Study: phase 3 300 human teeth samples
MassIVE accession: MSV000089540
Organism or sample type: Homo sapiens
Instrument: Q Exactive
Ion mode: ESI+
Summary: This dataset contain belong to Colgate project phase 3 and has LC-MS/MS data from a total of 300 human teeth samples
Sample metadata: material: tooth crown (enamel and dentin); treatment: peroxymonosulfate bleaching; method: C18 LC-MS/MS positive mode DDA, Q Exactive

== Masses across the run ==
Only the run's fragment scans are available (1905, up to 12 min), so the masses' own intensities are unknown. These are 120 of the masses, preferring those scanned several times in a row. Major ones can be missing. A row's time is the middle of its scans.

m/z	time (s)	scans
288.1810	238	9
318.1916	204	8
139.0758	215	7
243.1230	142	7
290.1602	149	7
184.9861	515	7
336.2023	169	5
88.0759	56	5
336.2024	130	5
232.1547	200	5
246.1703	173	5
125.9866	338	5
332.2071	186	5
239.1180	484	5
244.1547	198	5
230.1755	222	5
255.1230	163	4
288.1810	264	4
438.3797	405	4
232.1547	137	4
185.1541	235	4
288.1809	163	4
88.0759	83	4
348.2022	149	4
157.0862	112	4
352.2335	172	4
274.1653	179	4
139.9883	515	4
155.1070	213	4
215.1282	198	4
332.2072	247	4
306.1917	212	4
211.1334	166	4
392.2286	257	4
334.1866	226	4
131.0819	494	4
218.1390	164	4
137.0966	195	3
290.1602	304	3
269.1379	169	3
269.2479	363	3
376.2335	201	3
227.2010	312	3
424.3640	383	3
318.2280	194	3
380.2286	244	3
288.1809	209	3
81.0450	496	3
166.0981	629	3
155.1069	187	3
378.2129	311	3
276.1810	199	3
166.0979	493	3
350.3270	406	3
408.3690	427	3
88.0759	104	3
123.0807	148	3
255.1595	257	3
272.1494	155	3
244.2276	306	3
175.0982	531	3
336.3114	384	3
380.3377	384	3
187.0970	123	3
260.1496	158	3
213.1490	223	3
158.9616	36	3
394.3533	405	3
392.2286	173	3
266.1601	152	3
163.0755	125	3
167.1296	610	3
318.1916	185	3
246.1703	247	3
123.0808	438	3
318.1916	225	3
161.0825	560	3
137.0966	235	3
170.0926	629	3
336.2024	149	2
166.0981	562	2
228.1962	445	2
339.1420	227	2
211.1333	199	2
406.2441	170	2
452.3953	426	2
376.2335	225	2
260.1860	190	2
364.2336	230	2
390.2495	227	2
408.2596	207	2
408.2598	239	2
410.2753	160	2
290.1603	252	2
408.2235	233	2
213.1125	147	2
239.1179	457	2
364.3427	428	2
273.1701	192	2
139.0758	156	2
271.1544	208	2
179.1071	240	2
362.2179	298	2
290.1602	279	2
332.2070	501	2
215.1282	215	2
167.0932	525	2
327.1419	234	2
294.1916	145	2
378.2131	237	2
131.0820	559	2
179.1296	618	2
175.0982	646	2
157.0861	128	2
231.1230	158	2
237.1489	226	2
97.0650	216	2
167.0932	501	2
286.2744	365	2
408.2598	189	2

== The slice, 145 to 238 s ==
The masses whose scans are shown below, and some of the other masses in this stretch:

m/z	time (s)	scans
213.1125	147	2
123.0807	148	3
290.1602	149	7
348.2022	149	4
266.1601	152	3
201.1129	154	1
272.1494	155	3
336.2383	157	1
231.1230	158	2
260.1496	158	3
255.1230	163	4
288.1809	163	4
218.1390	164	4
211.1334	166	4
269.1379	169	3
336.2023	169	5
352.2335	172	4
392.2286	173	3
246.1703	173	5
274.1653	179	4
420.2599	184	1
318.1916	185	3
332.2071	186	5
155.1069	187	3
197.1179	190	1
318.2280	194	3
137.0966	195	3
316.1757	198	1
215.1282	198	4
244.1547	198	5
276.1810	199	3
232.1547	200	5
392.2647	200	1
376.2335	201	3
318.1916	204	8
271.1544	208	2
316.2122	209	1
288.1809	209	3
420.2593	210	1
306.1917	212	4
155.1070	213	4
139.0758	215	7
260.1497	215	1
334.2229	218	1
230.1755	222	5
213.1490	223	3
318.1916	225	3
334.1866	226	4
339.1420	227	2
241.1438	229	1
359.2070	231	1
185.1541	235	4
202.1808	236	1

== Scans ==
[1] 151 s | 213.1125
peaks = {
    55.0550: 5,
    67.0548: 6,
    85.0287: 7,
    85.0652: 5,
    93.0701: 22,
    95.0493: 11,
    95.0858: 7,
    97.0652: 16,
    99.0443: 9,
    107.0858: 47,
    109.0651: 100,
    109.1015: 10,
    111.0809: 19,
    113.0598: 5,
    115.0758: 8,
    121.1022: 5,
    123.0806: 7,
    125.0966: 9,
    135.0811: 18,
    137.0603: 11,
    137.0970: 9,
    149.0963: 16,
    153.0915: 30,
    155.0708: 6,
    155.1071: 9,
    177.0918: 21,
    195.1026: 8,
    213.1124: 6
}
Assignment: Fragments: 153.0915 C9H13O2+, 109.0651 C7H9O+, 107.0858 C8H11+, 93.0701 C7H9+. Ion formula C11H17O4+; adduct and structure open.

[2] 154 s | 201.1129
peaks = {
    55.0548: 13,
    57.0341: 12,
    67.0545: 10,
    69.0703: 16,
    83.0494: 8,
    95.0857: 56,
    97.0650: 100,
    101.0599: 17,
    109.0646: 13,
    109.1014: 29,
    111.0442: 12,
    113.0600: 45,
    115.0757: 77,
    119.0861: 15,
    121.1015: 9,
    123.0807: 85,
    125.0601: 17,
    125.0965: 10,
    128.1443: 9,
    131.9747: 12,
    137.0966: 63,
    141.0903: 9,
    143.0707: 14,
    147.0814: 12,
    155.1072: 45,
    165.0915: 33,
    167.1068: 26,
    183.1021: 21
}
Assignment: Fragment formulas: 137.0966 C9H13O+, 115.0757 C6H11O2+, 97.0650 C6H9O+, 95.0857 C7H11+. Ion formula C10H17O4+; adduct and structure open.

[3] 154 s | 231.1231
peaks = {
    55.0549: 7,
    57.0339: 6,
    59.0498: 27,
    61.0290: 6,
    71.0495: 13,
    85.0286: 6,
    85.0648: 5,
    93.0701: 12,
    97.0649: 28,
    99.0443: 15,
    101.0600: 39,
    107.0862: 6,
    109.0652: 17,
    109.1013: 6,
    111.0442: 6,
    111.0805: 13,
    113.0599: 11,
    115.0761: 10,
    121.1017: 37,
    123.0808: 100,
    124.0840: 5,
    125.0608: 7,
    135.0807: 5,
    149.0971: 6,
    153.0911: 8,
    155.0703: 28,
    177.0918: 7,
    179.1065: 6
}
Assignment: Assigned ions: 155.0703 C8H11O3+, 121.1017 C9H13+, 101.0600 C5H9O2+, 97.0649 C6H9O+. Ion formula probably C11H19O5+.

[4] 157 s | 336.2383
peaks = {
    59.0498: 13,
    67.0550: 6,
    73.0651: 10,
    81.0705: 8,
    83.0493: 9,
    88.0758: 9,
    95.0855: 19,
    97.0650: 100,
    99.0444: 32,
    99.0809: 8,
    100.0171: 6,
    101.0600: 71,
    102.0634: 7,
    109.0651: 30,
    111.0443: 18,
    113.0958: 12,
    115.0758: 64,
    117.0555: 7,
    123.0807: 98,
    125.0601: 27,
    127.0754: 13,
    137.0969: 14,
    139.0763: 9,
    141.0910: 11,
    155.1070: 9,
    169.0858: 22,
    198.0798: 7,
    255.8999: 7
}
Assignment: Peaks explained: 101.0600 C5H9O2+, 97.0650 C6H9O+. Ion formula C16H34NO6+; adduct and structure open.

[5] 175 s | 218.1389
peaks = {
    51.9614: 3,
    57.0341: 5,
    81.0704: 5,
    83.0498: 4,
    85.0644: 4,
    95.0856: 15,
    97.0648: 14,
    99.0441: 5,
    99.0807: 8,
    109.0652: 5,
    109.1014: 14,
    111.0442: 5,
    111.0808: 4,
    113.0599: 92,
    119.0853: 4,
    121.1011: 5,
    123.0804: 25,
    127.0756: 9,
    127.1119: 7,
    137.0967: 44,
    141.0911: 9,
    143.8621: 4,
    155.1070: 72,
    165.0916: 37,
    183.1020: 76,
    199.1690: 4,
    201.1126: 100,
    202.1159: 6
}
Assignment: Fragments: 201.1126 C10H17O4+, 183.1020 C10H15O3+, 165.0916 C10H13O2+, 155.1070 C9H15O2+, 141.0911 C8H13O2+, 113.0599 C6H9O2+. Level 3: related to the [M+NH4]+ ion of gamma-Octanolactone, CCCCC1CCC(=O)O1, with +C2H2O2 (+58.0055 Da). Ion C10H20NO4+, neutral C10H16O4. The scaffold is a hypothesis.

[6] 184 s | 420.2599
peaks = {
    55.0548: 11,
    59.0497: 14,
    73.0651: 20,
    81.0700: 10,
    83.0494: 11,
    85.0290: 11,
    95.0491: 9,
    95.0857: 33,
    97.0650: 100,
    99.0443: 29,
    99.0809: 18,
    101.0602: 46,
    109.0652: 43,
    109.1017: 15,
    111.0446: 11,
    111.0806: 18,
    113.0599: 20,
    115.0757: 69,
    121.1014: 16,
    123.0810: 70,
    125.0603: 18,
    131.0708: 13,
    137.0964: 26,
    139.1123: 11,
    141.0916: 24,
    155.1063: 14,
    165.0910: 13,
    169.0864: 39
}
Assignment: Ion C20H38NO8+, likely [M+NH4]+ of C20H34O8; structure open.

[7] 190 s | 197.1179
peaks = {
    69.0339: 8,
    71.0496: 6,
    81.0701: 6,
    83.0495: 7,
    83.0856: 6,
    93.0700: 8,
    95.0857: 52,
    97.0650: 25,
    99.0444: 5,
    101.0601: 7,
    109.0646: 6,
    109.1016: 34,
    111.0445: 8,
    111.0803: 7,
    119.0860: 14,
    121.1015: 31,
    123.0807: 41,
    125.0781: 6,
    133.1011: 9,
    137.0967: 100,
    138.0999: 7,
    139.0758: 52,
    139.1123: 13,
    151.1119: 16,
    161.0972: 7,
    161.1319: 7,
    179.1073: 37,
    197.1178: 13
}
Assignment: Fragments: 139.0758 C8H11O2+, 137.0967 C9H13O+, 95.0857 C7H11+. Ion formula C11H17O3+; adduct and structure open.

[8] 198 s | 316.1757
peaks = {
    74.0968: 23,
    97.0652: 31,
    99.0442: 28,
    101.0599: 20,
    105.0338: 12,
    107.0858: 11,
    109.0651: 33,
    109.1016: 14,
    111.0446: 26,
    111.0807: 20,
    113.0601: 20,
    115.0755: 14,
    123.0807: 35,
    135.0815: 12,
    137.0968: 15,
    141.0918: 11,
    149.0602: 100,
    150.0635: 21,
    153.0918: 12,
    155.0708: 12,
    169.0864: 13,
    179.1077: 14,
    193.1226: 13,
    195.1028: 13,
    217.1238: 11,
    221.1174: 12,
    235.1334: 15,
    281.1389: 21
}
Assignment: Fragments: 149.0602 C9H9O2+, 109.0651 C7H9O+, 97.0652 C6H9O+. Ion formula C15H26NO6+; adduct and structure open.

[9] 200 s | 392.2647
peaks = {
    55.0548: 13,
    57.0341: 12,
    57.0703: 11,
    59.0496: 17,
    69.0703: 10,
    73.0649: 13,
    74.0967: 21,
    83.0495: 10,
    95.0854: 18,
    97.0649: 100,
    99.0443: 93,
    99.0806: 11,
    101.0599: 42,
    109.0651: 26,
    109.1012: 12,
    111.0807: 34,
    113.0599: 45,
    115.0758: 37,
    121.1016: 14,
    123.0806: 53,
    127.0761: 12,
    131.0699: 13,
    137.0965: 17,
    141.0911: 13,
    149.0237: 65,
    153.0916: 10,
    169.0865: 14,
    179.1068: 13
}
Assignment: Ion formula C19H38NO7+; adduct and structure open.

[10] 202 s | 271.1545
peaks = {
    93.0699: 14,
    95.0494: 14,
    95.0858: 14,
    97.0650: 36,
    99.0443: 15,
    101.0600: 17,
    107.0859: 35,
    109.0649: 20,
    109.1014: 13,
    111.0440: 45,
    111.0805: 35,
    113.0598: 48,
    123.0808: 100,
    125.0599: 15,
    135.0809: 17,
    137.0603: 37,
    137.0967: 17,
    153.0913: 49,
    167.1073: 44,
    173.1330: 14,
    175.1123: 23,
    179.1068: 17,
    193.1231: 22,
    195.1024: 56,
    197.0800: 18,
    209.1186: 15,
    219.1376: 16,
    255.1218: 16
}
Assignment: Peaks explained: 195.1024 C11H15O3+, 167.1073 C10H15O2+, 153.0913 C9H13O2+, 137.0603 C8H9O2+, 113.0598 C6H9O2+, 111.0440 C6H7O2+. Ion formula C14H23O5+; adduct and structure open.

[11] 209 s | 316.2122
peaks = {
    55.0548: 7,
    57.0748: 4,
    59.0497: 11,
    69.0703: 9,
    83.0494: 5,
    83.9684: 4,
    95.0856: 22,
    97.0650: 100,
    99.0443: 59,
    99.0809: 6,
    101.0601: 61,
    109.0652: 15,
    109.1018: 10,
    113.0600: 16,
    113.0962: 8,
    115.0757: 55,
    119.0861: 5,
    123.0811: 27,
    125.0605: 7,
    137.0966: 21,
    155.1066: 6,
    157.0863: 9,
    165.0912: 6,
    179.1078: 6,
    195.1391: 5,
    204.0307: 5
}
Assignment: Fragments: 101.0601 C5H9O2+, 99.0443 C5H7O2+, 97.0650 C6H9O+. Ion formula C16H30NO5+; adduct and structure open.

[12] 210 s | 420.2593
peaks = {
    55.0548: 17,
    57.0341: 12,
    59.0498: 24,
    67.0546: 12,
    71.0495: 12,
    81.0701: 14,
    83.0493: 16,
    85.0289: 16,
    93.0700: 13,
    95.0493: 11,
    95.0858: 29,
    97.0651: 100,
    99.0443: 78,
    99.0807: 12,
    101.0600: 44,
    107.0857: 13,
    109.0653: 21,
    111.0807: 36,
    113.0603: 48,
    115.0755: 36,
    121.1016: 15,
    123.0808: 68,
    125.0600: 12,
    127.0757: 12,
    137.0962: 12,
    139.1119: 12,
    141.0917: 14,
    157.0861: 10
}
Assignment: Ion C20H38NO8+, likely [M+NH4]+ of C20H34O8; structure open.

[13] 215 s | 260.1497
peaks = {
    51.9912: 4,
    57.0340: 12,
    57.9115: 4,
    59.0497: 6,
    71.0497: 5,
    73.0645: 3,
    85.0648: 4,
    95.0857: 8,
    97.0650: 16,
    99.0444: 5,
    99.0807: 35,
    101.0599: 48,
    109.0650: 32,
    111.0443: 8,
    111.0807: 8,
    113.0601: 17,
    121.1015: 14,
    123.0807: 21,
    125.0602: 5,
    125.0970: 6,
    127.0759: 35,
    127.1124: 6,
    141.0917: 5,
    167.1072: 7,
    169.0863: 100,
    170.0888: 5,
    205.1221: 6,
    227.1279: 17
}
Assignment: Ion formula C12H22NO5+; adduct and structure open.

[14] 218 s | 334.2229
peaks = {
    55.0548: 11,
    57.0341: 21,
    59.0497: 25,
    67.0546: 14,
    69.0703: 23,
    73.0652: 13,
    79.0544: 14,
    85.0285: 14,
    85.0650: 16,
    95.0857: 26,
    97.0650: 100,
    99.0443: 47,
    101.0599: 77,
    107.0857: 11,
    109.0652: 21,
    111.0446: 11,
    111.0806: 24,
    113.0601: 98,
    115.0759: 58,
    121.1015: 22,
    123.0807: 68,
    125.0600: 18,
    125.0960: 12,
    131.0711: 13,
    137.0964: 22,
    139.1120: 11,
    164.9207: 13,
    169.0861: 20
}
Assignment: Assigned ions: 115.0759 C6H11O2+, 113.0601 C6H9O2+, 101.0599 C5H9O2+, 99.0443 C5H7O2+, 97.0650 C6H9O+, 95.0857 C7H11+. Ion C16H32NO6+, likely [M+NH4]+ of C16H28O6; structure open.

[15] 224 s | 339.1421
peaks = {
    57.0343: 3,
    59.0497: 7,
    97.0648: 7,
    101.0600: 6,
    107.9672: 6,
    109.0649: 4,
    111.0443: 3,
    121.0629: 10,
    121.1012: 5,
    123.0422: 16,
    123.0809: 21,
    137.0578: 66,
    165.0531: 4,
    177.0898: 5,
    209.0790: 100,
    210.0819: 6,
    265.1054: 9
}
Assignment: Assigned product ions: 209.0790 C9H14NaO4+, 137.0578 C6H10NaO2+, 123.0422 C5H8NaO2+, 121.0629 C6H10NaO+. Ion C15H24NaO7+, likely [M+Na]+ of C15H24O7; structure open.

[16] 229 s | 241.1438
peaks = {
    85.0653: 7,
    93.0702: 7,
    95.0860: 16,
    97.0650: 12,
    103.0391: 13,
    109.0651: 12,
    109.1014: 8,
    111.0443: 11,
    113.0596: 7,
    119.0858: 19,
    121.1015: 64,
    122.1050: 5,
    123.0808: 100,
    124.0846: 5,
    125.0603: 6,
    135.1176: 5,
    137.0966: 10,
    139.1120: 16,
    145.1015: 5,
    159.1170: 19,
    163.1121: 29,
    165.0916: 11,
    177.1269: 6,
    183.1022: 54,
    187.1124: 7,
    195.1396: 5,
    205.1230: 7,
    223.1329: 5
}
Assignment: Ion C13H21O4+, likely [M+H]+ of C13H20O4; structure open.

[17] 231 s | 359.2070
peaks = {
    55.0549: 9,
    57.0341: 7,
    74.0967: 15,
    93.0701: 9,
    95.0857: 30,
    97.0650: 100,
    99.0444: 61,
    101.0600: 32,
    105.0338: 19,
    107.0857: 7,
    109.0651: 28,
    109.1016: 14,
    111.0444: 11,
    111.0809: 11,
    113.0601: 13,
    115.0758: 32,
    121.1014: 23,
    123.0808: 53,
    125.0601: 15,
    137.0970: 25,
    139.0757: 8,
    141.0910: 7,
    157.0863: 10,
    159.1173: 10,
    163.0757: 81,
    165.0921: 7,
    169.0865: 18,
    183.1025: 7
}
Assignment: Fragment formulas: 163.0757 C10H11O2+, 115.0758 C6H11O2+, 99.0444 C5H7O2+, 97.0650 C6H9O+. Ion formula C18H31O7+; adduct and structure open.

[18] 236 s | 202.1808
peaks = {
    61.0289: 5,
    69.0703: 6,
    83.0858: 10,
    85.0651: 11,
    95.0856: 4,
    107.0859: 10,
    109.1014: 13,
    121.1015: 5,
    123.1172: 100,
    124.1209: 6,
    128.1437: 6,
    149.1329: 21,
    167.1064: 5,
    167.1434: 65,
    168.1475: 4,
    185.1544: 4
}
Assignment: Fragment formulas: 167.1434 C11H19O+, 149.1329 C11H17+, 123.1172 C9H15+. Ion formula C11H24NO2+; adduct and structure open.

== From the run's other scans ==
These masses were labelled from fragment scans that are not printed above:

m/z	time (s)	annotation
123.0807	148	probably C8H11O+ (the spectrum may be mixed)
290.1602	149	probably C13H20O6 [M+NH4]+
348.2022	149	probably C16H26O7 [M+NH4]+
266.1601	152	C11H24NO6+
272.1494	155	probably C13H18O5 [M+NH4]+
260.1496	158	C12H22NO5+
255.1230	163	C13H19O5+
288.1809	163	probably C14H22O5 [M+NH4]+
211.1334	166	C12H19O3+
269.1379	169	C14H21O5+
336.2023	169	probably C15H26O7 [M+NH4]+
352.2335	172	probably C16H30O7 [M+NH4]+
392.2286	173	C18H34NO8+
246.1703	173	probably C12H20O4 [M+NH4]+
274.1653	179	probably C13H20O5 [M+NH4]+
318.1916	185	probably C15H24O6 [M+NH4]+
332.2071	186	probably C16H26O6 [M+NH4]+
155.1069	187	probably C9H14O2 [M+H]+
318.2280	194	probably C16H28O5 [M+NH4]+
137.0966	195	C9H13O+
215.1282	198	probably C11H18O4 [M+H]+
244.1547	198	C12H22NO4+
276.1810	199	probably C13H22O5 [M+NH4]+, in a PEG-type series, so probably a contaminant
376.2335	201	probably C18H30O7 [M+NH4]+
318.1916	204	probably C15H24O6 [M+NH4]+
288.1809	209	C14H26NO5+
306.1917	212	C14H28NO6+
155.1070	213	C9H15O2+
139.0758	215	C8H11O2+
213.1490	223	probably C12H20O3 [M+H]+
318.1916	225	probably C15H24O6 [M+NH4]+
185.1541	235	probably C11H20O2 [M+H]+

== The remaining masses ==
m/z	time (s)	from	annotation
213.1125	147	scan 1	C11H17O4+
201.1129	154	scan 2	C10H17O4+
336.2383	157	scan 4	C16H34NO6+
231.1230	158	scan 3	tentatively C11H19O5+
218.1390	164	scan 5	probably C10H16O4 [M+NH4]+
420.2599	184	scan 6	probably C20H34O8 [M+NH4]+
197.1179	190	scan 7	C11H17O3+
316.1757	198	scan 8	C15H26NO6+
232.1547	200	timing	probably [M+NH4]+ of the molecule that gives 215.1282 (C11H18O4)
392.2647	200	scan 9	C19H38NO7+
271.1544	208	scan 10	C14H23O5+
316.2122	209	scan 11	C16H30NO5+
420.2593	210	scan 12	probably C20H34O8 [M+NH4]+
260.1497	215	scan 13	C12H22NO5+
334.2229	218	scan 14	probably C16H28O6 [M+NH4]+
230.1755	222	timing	probably [M+NH4]+ of the molecule that gives 213.1490 (C12H20O3)
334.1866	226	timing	probably [M+NH4]+ of the molecule that gives 339.1420 (C15H24O7)
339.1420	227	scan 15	probably C15H24O7 [M+Na]+
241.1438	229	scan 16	probably C13H20O4 [M+H]+
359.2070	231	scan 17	C18H31O7+
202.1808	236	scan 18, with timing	probably [M+NH4]+ of the molecule that gives 185.1541 (C11H20O2)

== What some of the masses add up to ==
- At 198 s, 2 masses probably come from one molecule, C11H18O4: 215.1282 [M+H]+ and 232.1547 [M+NH4]+.
- At 223 s, 2 masses probably come from one molecule, C12H20O3: 213.1490 [M+H]+ and 230.1755 [M+NH4]+.
- At 227 s, 2 masses probably come from one molecule, C15H24O7: 339.1420 [M+Na]+ and 334.1866 [M+NH4]+.
- At 235 s, 2 masses probably come from one molecule, C11H20O2: 185.1541 [M+H]+ and 202.1808 [M+NH4]+.